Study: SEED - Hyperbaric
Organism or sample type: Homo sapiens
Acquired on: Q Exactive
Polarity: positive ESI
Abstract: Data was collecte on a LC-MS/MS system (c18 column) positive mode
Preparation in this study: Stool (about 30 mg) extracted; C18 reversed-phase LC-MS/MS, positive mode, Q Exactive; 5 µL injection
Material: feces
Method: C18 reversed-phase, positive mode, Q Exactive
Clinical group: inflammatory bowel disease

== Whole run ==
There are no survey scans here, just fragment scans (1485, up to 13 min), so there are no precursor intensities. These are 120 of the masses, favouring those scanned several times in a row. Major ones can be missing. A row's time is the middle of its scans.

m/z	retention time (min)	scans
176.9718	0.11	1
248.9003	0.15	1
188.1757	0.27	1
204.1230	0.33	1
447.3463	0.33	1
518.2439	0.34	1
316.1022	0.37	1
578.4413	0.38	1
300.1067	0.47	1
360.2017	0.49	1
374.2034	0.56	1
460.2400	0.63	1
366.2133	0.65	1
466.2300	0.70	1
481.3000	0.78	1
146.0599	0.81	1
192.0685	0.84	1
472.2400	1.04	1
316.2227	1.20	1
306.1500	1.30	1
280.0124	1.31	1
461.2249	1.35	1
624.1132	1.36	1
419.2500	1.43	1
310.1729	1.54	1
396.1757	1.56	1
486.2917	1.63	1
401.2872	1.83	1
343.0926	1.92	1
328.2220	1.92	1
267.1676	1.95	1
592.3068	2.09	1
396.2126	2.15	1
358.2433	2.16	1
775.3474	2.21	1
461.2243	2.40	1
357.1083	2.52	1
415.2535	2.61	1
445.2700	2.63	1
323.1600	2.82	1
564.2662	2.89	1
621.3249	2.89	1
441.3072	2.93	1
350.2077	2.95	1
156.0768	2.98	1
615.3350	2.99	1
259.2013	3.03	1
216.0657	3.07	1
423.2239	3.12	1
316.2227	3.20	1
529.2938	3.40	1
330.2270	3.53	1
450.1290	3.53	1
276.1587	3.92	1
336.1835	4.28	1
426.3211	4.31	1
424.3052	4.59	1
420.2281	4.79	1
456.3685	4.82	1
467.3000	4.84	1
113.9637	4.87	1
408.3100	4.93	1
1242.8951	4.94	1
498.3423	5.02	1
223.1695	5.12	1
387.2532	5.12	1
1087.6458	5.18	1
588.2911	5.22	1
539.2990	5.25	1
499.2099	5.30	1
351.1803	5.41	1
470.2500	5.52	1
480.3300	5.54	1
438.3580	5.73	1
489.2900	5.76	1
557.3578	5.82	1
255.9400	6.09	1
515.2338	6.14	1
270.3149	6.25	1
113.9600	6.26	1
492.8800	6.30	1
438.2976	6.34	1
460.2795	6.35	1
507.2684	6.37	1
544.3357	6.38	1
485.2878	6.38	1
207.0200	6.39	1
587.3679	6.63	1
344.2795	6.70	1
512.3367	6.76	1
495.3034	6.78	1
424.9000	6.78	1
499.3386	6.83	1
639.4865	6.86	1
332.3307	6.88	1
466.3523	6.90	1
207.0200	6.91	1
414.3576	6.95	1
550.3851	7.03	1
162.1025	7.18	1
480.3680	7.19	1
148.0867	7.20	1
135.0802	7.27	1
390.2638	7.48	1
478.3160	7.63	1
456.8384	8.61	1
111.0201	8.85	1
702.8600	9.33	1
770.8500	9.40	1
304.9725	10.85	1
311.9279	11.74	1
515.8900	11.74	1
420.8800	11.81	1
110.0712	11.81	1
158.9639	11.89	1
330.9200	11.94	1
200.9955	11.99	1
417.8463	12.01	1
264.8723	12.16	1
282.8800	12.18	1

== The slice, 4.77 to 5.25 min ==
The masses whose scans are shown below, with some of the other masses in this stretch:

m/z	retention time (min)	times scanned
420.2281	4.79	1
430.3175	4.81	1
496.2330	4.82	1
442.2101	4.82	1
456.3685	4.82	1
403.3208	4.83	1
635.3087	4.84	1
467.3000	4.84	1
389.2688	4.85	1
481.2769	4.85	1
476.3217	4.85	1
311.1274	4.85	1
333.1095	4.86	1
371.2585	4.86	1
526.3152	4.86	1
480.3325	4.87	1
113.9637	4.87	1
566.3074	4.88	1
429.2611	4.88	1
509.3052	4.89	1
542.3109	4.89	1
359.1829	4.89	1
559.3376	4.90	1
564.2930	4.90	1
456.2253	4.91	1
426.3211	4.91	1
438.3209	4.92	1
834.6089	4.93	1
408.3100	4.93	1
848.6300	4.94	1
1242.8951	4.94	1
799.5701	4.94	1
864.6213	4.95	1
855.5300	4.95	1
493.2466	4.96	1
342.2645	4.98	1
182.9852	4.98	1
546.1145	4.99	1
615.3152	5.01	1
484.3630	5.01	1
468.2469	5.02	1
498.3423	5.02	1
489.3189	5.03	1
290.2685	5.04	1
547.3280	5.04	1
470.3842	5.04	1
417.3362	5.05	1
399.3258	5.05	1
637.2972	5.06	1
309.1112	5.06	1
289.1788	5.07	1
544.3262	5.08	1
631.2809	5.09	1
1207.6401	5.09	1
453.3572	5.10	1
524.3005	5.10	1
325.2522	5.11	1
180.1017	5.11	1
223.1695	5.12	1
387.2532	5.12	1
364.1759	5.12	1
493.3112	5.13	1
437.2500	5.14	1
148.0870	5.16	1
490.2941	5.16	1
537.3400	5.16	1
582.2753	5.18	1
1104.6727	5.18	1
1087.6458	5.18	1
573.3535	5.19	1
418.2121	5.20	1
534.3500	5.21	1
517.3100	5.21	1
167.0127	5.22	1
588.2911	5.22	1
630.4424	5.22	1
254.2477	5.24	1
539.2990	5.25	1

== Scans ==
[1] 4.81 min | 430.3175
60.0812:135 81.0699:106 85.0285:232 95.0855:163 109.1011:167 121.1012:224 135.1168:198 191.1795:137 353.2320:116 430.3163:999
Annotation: [M+H]+ of CAR 16:1;O2, C23H43NO6 (rule-based lipid annotation).
Peak assignments:
- 60.0812 = C3H10N+
- 81.0699 = C6H9+
- 85.0285 = C4H5O2+
- 95.0855 = C7H11+
- 109.1011 = C8H13+
- 121.1012 = C9H13+
- 135.1168 = C10H15+
- 191.1795 = C14H23+
- 353.2320 = C20H33O5+
- 430.3163 = C23H44NO6+ precursor

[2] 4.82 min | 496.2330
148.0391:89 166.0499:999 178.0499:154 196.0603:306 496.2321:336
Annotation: Formula only (level 4): ion C28H34NO7+; adduct uncertain.
Peak assignments:
- 148.0391 = C8H6NO2+
- 166.0499 = C8H8NO3+
- 178.0499 = C9H8NO3+
- 196.0603 = C9H10NO4+
- 496.2321 = C28H34NO7+ precursor

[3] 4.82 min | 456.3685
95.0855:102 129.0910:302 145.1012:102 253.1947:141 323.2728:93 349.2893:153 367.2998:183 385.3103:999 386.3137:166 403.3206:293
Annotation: Tentatively CC(O)C(O)CCC(C)C1CCC2C3C(O)CC4CC(O)CCC4(C)C3CC(O)C12C or a related isomer (C26H46O5, [M+NH4]+). Class: Steroids and steroid derivatives.
Structure candidates for C26H46O5 [M+NH4]+, most likely first:
- CC(O)C(O)CCC(C)C1CCC2C3C(O)CC4CC(O)CCC4(C)C3CC(O)C12C 22%
- CC(CCC(O)CCO)C1CCC2C3C(O)CC4CC(O)CCC4(C)C3CC(O)C12C 13%
- none of these 65%
Peak assignments:
- 95.0855 = C7H11+
- 129.0910 = C7H13O2+
- 145.1012 = C11H13+
- 323.2728 = C24H35+
- 367.2998 = C26H39O+
- 385.3103 = C26H41O2+
- 403.3206 = C26H43O3+ (loss of 2 H2O + NH3)

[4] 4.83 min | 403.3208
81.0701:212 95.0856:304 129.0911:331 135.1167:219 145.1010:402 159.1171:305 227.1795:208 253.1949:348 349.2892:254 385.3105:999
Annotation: Comes out with scan 3, and together they fit one molecule, C26H46O5, as [M+NH4]+ there and [M+H-2H2O]+ here. That would make the ion C26H43O3+.
Peak assignments:
- 81.0701 = C6H9+
- 95.0856 = C7H11+
- 129.0911 = C7H13O2+
- 135.1167 = C10H15+
- 145.1010 = C11H13+
- 159.1171 = C12H15+
- 227.1795 = C17H23+
- 349.2892 = C26H37+ (loss of 3 H2O)
- 385.3105 = C26H41O2+ (loss of H2O)

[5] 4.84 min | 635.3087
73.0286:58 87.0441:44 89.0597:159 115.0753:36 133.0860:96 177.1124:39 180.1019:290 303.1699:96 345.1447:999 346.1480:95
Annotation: Ion C34H43N4O8+, likely [M+H]+ of C34H42N4O8; structure open. Class: Tetrapyrroles and derivatives.
Peak assignments:
- 73.0286 = C3H5O2+
- 87.0441 = C4H7O2+
- 180.1019 = C10H14NO2+
- 303.1699 = C17H23N2O3+
- 345.1447 = C18H21N2O5+

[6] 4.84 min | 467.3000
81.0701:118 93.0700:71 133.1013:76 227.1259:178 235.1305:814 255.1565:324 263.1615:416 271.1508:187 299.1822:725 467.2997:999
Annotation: Low-mass fragments fit 133.1013 C10H13+, 93.0700 C7H9+, 81.0701 C6H9+. Formula: undetermined. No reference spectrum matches.

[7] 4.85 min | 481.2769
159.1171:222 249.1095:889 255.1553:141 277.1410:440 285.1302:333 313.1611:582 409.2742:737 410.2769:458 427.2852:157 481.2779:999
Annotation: Low-mass fragments fit 159.1171 C12H15+. Formula: undetermined. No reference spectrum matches.

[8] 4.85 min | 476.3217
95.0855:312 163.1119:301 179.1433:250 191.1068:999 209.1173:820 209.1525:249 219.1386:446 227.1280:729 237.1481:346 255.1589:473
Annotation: Tentative formulas, best first: C24H46NO8+ 0.73. If right, neutral C24H42O8, [M+NH4]+. Assuming C24H46NO8+: assigned ions: 255.1589 C14H23O4+, 237.1481 C14H21O3+, 227.1280 C12H19O4+, 219.1386 C14H19O2+, 209.1173 C12H17O3+, 191.1068 C12H15O2+, 179.1433 C12H19O+, 163.1119 C11H15O+, 95.0855 C7H11+. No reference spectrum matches.

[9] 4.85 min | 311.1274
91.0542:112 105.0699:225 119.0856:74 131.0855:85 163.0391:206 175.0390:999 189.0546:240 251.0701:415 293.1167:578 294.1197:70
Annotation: Ion formula C19H19O4+; adduct and structure open.
Peak assignments:
- 91.0542 = C7H7+
- 105.0699 = C8H9+
- 119.0856 = C9H11+
- 131.0855 = C10H11+
- 163.0391 = C9H7O3+
- 175.0390 = C10H7O3+
- 189.0546 = C11H9O3+
- 251.0701 = C16H11O3+ (loss of C3H8O)
- 293.1167 = C19H17O3+ (loss of H2O)

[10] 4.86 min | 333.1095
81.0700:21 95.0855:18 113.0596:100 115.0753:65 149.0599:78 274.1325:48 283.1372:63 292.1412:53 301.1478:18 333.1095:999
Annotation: Tentatively S,R-Warfarin alcohol, CC(O)CC(c1ccccc1)c1c(O)c2ccccc2oc1=O (C19H18O4, [M+Na]+). Another ion of the same compound would help confirm this.
Peak assignments:
- 81.0700 = C6H9+
- 95.0855 = C7H11+
- 113.0596 = C6H9O2+
- 115.0753 = C6H11O2+
- 149.0599 = C9H9O2+
- 333.1095 = C19H18NaO4+ precursor

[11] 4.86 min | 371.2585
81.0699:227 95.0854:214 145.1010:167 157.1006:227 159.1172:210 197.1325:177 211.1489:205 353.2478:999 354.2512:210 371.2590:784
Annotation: Ion formula C24H35O3+; adduct and structure open. Class: Steroids and steroid derivatives.
Peak assignments:
- 81.0699 = C6H9+
- 95.0854 = C7H11+
- 145.1010 = C11H13+
- 157.1006 = C12H13+
- 159.1172 = C12H15+
- 197.1325 = C15H17+
- 211.1489 = C16H19+
- 353.2478 = C24H33O2+ (loss of H2O)
- 371.2590 = C24H35O3+ precursor

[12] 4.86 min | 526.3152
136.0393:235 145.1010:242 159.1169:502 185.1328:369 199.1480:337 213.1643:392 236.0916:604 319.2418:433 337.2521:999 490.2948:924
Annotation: Tentative composition C31H44NO6+.
Peak assignments:
- 136.0393 = C7H6NO2+
- 145.1010 = C11H13+
- 159.1169 = C12H15+
- 185.1328 = C14H17+
- 199.1480 = C15H19+
- 213.1643 = C16H21+
- 236.0916 = C12H14NO4+
- 319.2418 = C24H31+
- 337.2521 = C24H33O+
- 490.2948 = C31H40NO4+ (loss of 2 H2O)

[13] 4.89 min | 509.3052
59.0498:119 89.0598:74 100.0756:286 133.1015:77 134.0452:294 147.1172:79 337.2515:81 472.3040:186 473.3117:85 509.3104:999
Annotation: Low-mass fragments fit 147.1172 C11H15+, 133.1015 C10H13+, 100.0756 C5H10NO+, 89.0598 C4H9O2+, 59.0498 C3H7O+. Often a marker: 89.0598 (polyethylene glycol unit); isomers are possible. Formula: undetermined. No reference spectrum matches.

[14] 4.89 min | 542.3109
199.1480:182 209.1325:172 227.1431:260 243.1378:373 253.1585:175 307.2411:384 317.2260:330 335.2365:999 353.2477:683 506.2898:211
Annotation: Ion formula C31H44NO7+; adduct and structure open. Another ion of the same compound would help confirm this.
Peak assignments:
- 199.1480 = C15H19+
- 209.1325 = C16H17+
- 227.1431 = C16H19O+
- 243.1378 = C16H19O2+
- 253.1585 = C18H21O+
- 307.2411 = C23H31+
- 317.2260 = C24H29+
- 335.2365 = C24H31O+
- 353.2477 = C24H33O2+
- 506.2898 = C31H40NO5+ (loss of 2 H2O)

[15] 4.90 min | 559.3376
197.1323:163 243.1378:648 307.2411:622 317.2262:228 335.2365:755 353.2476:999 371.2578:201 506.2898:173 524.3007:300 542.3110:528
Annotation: Ion C31H47N2O7+, likely [M+NH4]+ of C31H43NO7; structure open.
Structure candidates for C31H43NO7 [M+NH4]+, most likely first:
- CC(CCC(=O)Nc1ccc(O)c(C(=O)O)c1)C1CCC2C3C(=O)CC4CC(O)CCC4(C)C3CC(O)C12C (in silico) 20%
- none of these 80%
Peak assignments:
- 197.1323 = C15H17+
- 243.1378 = C16H19O2+
- 307.2411 = C23H31+
- 317.2262 = C24H29+
- 335.2365 = C24H31O+
- 353.2476 = C24H33O2+
- 371.2578 = C24H35O3+
- 506.2898 = C31H40NO5+ (loss of 2 H2O + NH3)
- 524.3007 = C31H42NO6+ (loss of H2O + NH3)
- 542.3110 = C31H44NO7+ (loss of NH3)

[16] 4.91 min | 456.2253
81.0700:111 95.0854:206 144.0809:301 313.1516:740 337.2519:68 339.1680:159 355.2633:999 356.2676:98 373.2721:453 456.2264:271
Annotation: Low-mass fragments fit 144.0809 C10H10N+, 95.0854 C7H11+, 81.0700 C6H9+. Formula: undetermined. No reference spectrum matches.

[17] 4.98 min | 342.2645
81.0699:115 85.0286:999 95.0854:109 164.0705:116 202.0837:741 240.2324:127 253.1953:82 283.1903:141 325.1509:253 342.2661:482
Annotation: Tentative composition C19H36NO4+. This scan alone may not settle the call.
Peak assignments:
- 81.0699 = C6H9+
- 85.0286 = C4H5O2+
- 95.0854 = C7H11+
- 164.0705 = C9H10NO2+
- 240.2324 = C15H30NO+
- 253.1953 = C19H25+
- 283.1903 = C16H27O4+ (loss of C3H9N)
- 342.2661 = C19H36NO4+ precursor

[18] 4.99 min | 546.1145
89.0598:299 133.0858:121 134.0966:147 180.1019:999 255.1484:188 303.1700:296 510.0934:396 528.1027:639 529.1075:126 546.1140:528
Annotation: Neutral losses: H2O to 528.1027, 2 H2O to 510.0934. Low-mass fragments fit 134.0966 C9H12N+, 133.0858 C6H13O3+, 89.0598 C4H9O2+. Often a marker: 89.0598 (polyethylene glycol unit); isomers are possible. Formula: undetermined. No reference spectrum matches.

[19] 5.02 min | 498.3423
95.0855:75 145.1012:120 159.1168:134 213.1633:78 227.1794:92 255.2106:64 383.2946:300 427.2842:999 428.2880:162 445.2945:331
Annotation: Ion C27H48NO7+, likely [M+NH4]+ of C27H44O7; structure open. Class: Steroids and steroid derivatives.
Structure candidates for C27H44O7 [M+NH4]+, most likely first:
- CC(CCCC(C(=O)O)C(=O)O)C1CCC2C3C(O)CC4CC(O)CCC4(C)C3CC(O)C12C (in silico) 13%
- none of these 87%
Peak assignments:
- 95.0855 = C7H11+
- 145.1012 = C11H13+
- 159.1168 = C12H15+
- 213.1633 = C16H21+
- 227.1794 = C17H23+
- 255.2106 = C19H27+
- 383.2946 = C26H39O2+
- 427.2842 = C27H39O4+
- 445.2945 = C27H41O5+ (loss of 2 H2O + NH3)

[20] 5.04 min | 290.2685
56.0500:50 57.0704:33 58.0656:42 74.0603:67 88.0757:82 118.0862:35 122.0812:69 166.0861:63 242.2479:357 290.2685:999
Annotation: Ion formula C16H36NO3+; adduct and structure open.
Peak assignments:
- 56.0500 = C3H6N+
- 57.0704 = C4H9+
- 58.0656 = C3H8N+
- 74.0603 = C3H8NO+
- 88.0757 = C4H10NO+
- 118.0862 = C5H12NO2+
- 122.0812 = C4H12NO3+
- 242.2479 = C15H32NO+ (loss of CH4O2)
- 290.2685 = C16H36NO3+ precursor

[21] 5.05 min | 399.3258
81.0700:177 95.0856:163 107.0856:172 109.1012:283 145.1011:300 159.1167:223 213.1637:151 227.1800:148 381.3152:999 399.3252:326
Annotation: Ion formula C27H43O2+; adduct and structure open. Class: Steroids and steroid derivatives.
Peak assignments:
- 81.0700 = C6H9+
- 95.0856 = C7H11+
- 107.0856 = C8H11+
- 109.1012 = C8H13+
- 145.1011 = C11H13+
- 159.1167 = C12H15+
- 213.1637 = C16H21+
- 227.1800 = C17H23+
- 381.3152 = C27H41O+ (loss of H2O)
- 399.3252 = C27H43O2+ precursor

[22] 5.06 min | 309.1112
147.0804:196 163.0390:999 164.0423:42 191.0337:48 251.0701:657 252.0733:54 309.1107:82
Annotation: Ion C19H17O4+, likely [M+H]+ of C19H16O4; structure open.
Peak assignments:
- 147.0804 = C10H11O+
- 163.0390 = C9H7O3+
- 191.0337 = C10H7O4+
- 251.0701 = C16H11O3+ (loss of C3H6O)
- 309.1107 = C19H17O4+ precursor

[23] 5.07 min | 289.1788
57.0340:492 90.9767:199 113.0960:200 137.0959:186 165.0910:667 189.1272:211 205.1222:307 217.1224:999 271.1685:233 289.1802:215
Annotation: Ion formula C18H25O3+; adduct and structure open.
Peak assignments:
- 57.0340 = C3H5O+
- 113.0960 = C7H13O+
- 137.0959 = C9H13O+
- 165.0910 = C10H13O2+
- 189.1272 = C13H17O+
- 205.1222 = C13H17O2+ (loss of C5H8O)
- 217.1224 = C14H17O2+ (loss of C4H8O)
- 271.1685 = C18H23O2+ (loss of H2O)
- 289.1802 = C18H25O3+ precursor

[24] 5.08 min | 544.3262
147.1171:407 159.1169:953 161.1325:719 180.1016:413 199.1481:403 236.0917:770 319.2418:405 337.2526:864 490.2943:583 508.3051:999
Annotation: Ion C31H46NO7+, likely [M+H]+ of C31H45NO7; structure open. Class: Steroids and steroid derivatives.
Structure candidates for C31H45NO7 [M+H]+, most likely first:
- CC(CCC(=O)Nc1ccc(O)c(C(=O)O)c1)C1CCC2C3C(O)CC4CC(O)CCC4(C)C3CC(O)C12C (in silico) 17%
- none of these 83%
Peak assignments:
- 147.1171 = C11H15+
- 159.1169 = C12H15+
- 161.1325 = C12H17+
- 180.1016 = C10H14NO2+
- 199.1481 = C15H19+
- 236.0917 = C12H14NO4+
- 319.2418 = C24H31+
- 337.2526 = C24H33O+
- 490.2943 = C31H40NO4+ (loss of 3 H2O)
- 508.3051 = C31H42NO5+ (loss of 2 H2O)

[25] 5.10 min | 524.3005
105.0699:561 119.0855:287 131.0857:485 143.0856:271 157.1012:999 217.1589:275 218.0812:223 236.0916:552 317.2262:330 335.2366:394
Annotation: Tentative composition C31H42NO6+.
Structure candidates for C31H41NO6 [M+H]+, most likely first:
- C=C1CCC2C(C)(COC(C)=O)C(OC(C)=O)CCC2(C)C1CC(NCc1ccccc1)C1=CCOC1=O 22%
- none of these 78%
Peak assignments:
- 105.0699 = C8H9+
- 119.0855 = C9H11+
- 131.0857 = C10H11+
- 143.0856 = C11H11+
- 157.1012 = C12H13+
- 217.1589 = C15H21O+
- 218.0812 = C12H12NO3+
- 236.0916 = C12H14NO4+
- 317.2262 = C24H29+
- 335.2366 = C24H31O+

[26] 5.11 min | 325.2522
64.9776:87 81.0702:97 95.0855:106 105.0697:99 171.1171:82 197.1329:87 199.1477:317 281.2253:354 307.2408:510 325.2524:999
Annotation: Ion formula C23H33O+; adduct and structure open.
Peak assignments:
- 81.0702 = C6H9+
- 95.0855 = C7H11+
- 105.0697 = C8H9+
- 171.1171 = C13H15+
- 197.1329 = C15H17+
- 199.1477 = C15H19+
- 281.2253 = C21H29+ (loss of C2H4O)
- 307.2408 = C23H31+ (loss of H2O)
- 325.2524 = C23H33O+ precursor

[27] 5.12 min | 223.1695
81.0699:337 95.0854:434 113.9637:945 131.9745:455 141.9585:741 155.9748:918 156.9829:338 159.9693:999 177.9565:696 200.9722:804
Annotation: Tentative composition C14H23O2+. Much of the strong signal is not assigned to this ion.

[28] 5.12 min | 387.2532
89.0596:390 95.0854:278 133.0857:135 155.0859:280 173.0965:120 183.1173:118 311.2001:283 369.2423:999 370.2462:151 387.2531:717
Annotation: Ion C24H35O4+, likely [M+H]+ of C24H34O4; structure open.
Structure candidates for C24H34O4 [M+H]+, most likely first:
- 12alpha-hydroxy-3-oxochola-4,6-dien-24-oate, CC(CCC(=O)O)C1CCC2C3C=CC4=CC(=O)CCC4(C)C3CC(O)C12C 31%
- CC(CCC(=O)O)C1CCC2C3C(=O)C=C4C=C(O)CCC4(C)C3CCC12C 4%
- none of these 65%
Peak assignments:
- 95.0854 = C7H11+
- 155.0859 = C12H11+
- 173.0965 = C12H13O+
- 183.1173 = C14H15+
- 311.2001 = C21H27O2+ (loss of C3H8O2)
- 369.2423 = C24H33O3+ (loss of H2O)
- 387.2531 = C24H35O4+ precursor

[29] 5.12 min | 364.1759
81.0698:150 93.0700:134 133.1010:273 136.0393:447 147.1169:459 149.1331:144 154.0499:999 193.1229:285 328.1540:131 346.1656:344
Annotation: Ion C19H26NO6+, likely [M+H]+ of C19H25NO6; structure open.
Peak assignments:
- 81.0698 = C6H9+
- 93.0700 = C7H9+
- 133.1010 = C10H13+
- 136.0393 = C7H6NO2+
- 147.1169 = C11H15+
- 149.1331 = C11H17+
- 154.0499 = C7H8NO3+
- 193.1229 = C12H17O2+
- 328.1540 = C19H22NO4+ (loss of 2 H2O)
- 346.1656 = C19H24NO5+ (loss of H2O)

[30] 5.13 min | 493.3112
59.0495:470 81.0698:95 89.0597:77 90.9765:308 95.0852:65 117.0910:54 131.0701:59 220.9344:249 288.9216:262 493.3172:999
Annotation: Low-mass fragments fit 117.0910 C6H13O2+, 95.0852 C7H11+, 89.0597 C4H9O2+, 81.0698 C6H9+, 59.0495 C3H7O+. Often a marker: 89.0597 (polyethylene glycol unit); isomers are possible. Formula: undetermined. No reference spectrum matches.

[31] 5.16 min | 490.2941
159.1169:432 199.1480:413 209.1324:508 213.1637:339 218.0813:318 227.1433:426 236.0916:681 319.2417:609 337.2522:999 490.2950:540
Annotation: Tentative composition C31H40NO4+. Another ion of the same compound would help confirm this.
Peak assignments:
- 159.1169 = C12H15+
- 199.1480 = C15H19+
- 209.1324 = C16H17+
- 213.1637 = C16H21+
- 218.0813 = C12H12NO3+
- 227.1433 = C16H19O+
- 236.0916 = C12H14NO4+
- 319.2417 = C24H31+
- 337.2522 = C24H33O+
- 490.2950 = C31H40NO4+ precursor

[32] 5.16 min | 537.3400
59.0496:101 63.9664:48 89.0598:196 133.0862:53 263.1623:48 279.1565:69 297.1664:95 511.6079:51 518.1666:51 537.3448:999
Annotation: Low-mass fragments fit 133.0862 C6H13O3+, 89.0598 C4H9O2+, 59.0496 C3H7O+. Often a marker: 133.0862 (polyethylene glycol unit), 89.0598 (polyethylene glycol unit); isomers are possible. Tentative formulas, best first: C28H50NaO8+ 0.26. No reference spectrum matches.

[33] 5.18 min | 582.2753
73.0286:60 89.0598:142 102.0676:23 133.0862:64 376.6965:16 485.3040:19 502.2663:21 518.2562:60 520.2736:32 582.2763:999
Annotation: Tentative formulas, best first: C25H44NO14+ 0.80. Assuming C25H44NO14+: fragment formulas: 520.2736 C24H42NO11+, 502.2663 C24H40NO10+, 133.0862 C6H13O3+, 89.0598 C4H9O2+, 73.0286 C3H5O2+. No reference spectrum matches.

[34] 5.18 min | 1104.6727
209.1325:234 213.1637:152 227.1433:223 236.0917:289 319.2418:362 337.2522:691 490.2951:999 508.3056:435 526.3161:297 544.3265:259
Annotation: Ion formula C62H94N3O14+; adduct and structure open. Another ion of the same compound would help confirm this.
Peak assignments:
- 209.1325 = C16H17+
- 213.1637 = C16H21+
- 227.1433 = C16H19O+
- 236.0917 = C12H14NO4+
- 319.2418 = C24H31+
- 337.2522 = C24H33O+
- 508.3056 = C31H42NO5+

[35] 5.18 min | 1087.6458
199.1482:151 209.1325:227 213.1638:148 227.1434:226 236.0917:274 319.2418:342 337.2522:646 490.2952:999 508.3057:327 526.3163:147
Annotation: Ion formula C62H91N2O14+; adduct and structure open.
Structure candidates for C31H45NO7 [2M+H]+, most likely first:
- CC(CCC(=O)Nc1ccc(O)c(C(=O)O)c1)C1CCC2C3C(O)CC4CC(O)CCC4(C)C3CC(O)C12C (in silico) 14%
- none of these 86%
Peak assignments:
- 199.1482 = C15H19+
- 209.1325 = C16H17+
- 213.1638 = C16H21+
- 227.1434 = C16H19O+
- 236.0917 = C12H14NO4+
- 319.2418 = C24H31+
- 337.2522 = C24H33O+
- 490.2952 = C31H40NO4+
- 508.3057 = C31H42NO5+

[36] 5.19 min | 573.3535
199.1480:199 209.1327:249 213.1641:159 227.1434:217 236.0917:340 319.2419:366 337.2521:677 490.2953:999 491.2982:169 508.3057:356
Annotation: Tentative composition C32H49N2O7+.
Peak assignments:
- 199.1480 = C15H19+
- 209.1327 = C16H17+
- 213.1641 = C16H21+
- 227.1434 = C16H19O+
- 236.0917 = C12H14NO4+
- 319.2419 = C24H31+
- 337.2521 = C24H33O+
- 490.2953 = C31H40NO4+
- 508.3057 = C31H42NO5+

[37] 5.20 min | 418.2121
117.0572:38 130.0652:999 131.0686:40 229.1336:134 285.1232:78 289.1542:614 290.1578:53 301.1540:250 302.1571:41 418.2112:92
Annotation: Ion C25H28N3O3+, likely [M+H]+ of C25H27N3O3; structure open.
Peak assignments:
- 130.0652 = C9H8N+
- 229.1336 = C14H17N2O+
- 285.1232 = C16H17N2O3+
- 289.1542 = C16H21N2O3+
- 301.1540 = C17H21N2O3+
- 418.2112 = C25H28N3O3+ precursor

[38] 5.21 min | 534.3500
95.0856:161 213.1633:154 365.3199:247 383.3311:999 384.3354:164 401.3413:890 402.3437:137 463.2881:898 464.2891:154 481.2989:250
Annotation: Low-mass fragments fit 95.0856 C7H11+. Formula: undetermined. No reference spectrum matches.

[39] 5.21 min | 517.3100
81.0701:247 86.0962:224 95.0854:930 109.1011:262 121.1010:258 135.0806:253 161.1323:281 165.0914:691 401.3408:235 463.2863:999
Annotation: Low-mass fragments fit 165.0914 C10H13O2+, 161.1323 C12H17+, 135.0806 C9H11O+, 121.1010 C9H13+, 109.1011 C8H13+, 95.0854 C7H11+, 86.0962 C5H12N+, 81.0701 C6H9+. Often a marker: 86.0962 (leucine or isoleucine immonium); isomers are possible. Tentative formulas, best first: C29H45N2O4S+ 0.24. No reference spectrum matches.

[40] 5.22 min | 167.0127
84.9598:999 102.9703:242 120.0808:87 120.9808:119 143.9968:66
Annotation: Likely inorganic or metal-containing ion.

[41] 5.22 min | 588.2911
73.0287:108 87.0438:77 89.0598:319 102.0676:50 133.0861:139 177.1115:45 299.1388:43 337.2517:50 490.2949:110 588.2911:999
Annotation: Low-mass fragments fit 133.0861 C6H13O3+, 89.0598 C4H9O2+, 87.0438 C4H7O2+, 73.0287 C3H5O2+. Often a marker: 133.0861 (polyethylene glycol unit), 89.0598 (polyethylene glycol unit); isomers are possible. Tentative formulas, best first: C30H42N3O9+ 0.14. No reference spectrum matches.

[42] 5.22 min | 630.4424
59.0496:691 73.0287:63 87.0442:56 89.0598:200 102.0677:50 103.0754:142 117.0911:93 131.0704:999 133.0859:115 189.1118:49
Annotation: Ion C30H64NO12+, likely [M+NH4]+ of C30H60O12; structure open.
Structure candidates for C30H60O12 [M+NH4]+, most likely first:
- CC(O)COC(C)COC(C)COC(C)COC(C)COC(C)COC(C)COC(C)COC(C)COC(C)C(=O)O (in silico) 11%
- CC(O)COC(C)COC(C)COC(C)COC(C)COC(C)COC(C)COC(C)COC(C)COCCC(=O)O 4%
- none of these 85%
Peak assignments:
- 59.0496 = C3H7O+
- 73.0287 = C3H5O2+
- 87.0442 = C4H7O2+
- 89.0598 = C4H9O2+
- 103.0754 = C5H11O2+
- 117.0911 = C6H13O2+
- 131.0704 = C6H11O3+
- 133.0859 = C6H13O3+
- 189.1118 = C9H17O4+

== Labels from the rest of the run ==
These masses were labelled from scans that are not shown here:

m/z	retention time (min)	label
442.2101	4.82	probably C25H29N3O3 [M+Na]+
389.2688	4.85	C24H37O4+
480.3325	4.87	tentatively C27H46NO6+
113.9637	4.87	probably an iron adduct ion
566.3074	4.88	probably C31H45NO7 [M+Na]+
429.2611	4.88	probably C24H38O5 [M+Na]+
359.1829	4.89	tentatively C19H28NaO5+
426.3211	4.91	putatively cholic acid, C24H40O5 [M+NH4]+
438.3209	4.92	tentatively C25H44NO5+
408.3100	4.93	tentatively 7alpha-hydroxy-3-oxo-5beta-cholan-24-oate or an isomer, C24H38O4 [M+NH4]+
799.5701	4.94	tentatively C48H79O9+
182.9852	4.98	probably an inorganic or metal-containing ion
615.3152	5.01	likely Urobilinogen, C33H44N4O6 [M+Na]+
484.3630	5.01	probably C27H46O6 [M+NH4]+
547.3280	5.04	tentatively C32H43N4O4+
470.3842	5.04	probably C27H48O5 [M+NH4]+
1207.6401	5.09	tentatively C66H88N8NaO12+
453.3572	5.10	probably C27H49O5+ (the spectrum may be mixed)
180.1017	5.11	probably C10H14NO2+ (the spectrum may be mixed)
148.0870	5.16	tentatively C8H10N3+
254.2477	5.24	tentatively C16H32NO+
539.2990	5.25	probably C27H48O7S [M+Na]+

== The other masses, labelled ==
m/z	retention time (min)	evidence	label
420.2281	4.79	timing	probably [M+H]+ of the molecule that gives 442.2101 (C25H29N3O3)
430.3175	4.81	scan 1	CAR 16:1;O2, C23H43NO6 [M+H]+
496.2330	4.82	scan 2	C28H34NO7+
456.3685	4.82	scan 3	tentatively CC(O)C(O)CCC(C)C1CCC2C3C(O)CC4CC(O)CCC4(C)C3CC(O)C12C or an isomer, C26H46O5 [M+NH4]+
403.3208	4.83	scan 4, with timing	probably [M+H-2H2O]+ of the molecule that gives 456.3685 (C26H46O5)
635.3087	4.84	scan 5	probably C34H42N4O8 [M+H]+
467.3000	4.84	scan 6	unassigned
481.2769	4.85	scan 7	unassigned
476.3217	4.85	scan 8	unassigned
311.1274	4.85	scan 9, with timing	probably [M+H]+ of the molecule that gives 333.1095 (tentatively S,R-Warfarin alcohol)
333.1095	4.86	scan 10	tentatively S,R-Warfarin alcohol, C19H18O4 [M+Na]+
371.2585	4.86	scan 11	C24H35O3+
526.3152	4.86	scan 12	tentatively C31H44NO6+
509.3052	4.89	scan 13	unassigned
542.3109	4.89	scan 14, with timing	probably [M+H]+ of the molecule that gives 559.3376 (C31H43NO7)
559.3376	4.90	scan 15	probably C31H43NO7 [M+NH4]+
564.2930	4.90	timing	probably [M+Na]+ of the molecule that gives 559.3376 (C31H43NO7)
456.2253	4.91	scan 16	unassigned
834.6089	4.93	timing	probably [2M+NH4]+ of the molecule that gives 426.3211 (putatively cholic acid)
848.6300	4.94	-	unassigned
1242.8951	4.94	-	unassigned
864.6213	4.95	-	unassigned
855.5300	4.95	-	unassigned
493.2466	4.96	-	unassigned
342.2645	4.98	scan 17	tentatively C19H36NO4+
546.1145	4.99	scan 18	unassigned
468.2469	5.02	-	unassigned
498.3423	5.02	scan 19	probably C27H44O7 [M+NH4]+
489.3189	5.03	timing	probably [M+Na]+ of the molecule that gives 484.3630 (C27H46O6)
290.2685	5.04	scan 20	C16H36NO3+
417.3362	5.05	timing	probably [M+H-2H2O]+ of the molecule that gives 470.3842 (C27H48O5)
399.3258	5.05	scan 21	C27H43O2+
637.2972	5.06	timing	probably [M+2Na-H]+ of the molecule that gives 615.3152 (likely Urobilinogen)
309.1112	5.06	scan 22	probably C19H16O4 [M+H]+
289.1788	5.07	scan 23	C18H25O3+
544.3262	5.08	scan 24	probably C31H45NO7 [M+H]+
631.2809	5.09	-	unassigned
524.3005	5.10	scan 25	tentatively C31H42NO6+
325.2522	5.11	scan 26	C23H33O+
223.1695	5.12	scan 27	tentatively C14H23O2+ (the spectrum may be mixed)
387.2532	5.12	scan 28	probably C24H34O4 [M+H]+
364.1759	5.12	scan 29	probably C19H25NO6 [M+H]+
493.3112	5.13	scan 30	unassigned
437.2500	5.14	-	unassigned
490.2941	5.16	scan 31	tentatively C31H40NO4+
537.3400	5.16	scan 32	unassigned
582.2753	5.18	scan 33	unassigned
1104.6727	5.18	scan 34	probably C62H94N3O14+
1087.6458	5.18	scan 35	C62H91N2O14+
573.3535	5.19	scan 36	tentatively C32H49N2O7+
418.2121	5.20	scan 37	probably C25H27N3O3 [M+H]+
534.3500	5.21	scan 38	unassigned
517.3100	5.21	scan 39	unassigned
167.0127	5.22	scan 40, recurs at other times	probably an inorganic or metal-containing ion (perhaps background, or a peak's tail)
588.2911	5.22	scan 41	unassigned
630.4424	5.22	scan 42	probably C30H60O12 [M+NH4]+

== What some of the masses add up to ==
- At 4.82 min, 2 masses probably come from one molecule, C25H29N3O3: 442.2101 [M+Na]+ and 420.2281 [M+H]+.
- At 4.82 min, 2 masses probably come from one molecule, tentatively CC(O)C(O)CCC(C)C1CCC2C3C(O)CC4CC(O)CCC4(C)C3CC(O)C12C or an isomer (C26H46O5): 456.3685 [M+NH4]+ and 403.3208 [M+H-2H2O]+.
- At 4.86 min, 2 masses probably come from one molecule, tentatively S,R-Warfarin alcohol (C19H18O4): 333.1095 [M+Na]+ and 311.1274 [M+H]+.
- At 4.90 min, 3 masses probably come from one molecule, C31H43NO7: 559.3376 [M+NH4]+, 542.3109 [M+H]+ and 564.2930 [M+Na]+.
- At 4.91 min, 2 masses probably come from one molecule, putatively cholic acid (C24H40O5): 426.3211 [M+NH4]+ and 834.6089 [2M+NH4]+.
- At 5.01 min, 2 masses probably come from one molecule, likely Urobilinogen (C33H44N4O6): 615.3152 [M+Na]+ and 637.2972 [M+2Na-H]+.
- At 5.01 min, 2 masses probably come from one molecule, C27H46O6: 484.3630 [M+NH4]+ and 489.3189 [M+Na]+.
- At 5.04 min, 2 masses probably come from one molecule, C27H48O5: 470.3842 [M+NH4]+ and 417.3362 [M+H-2H2O]+.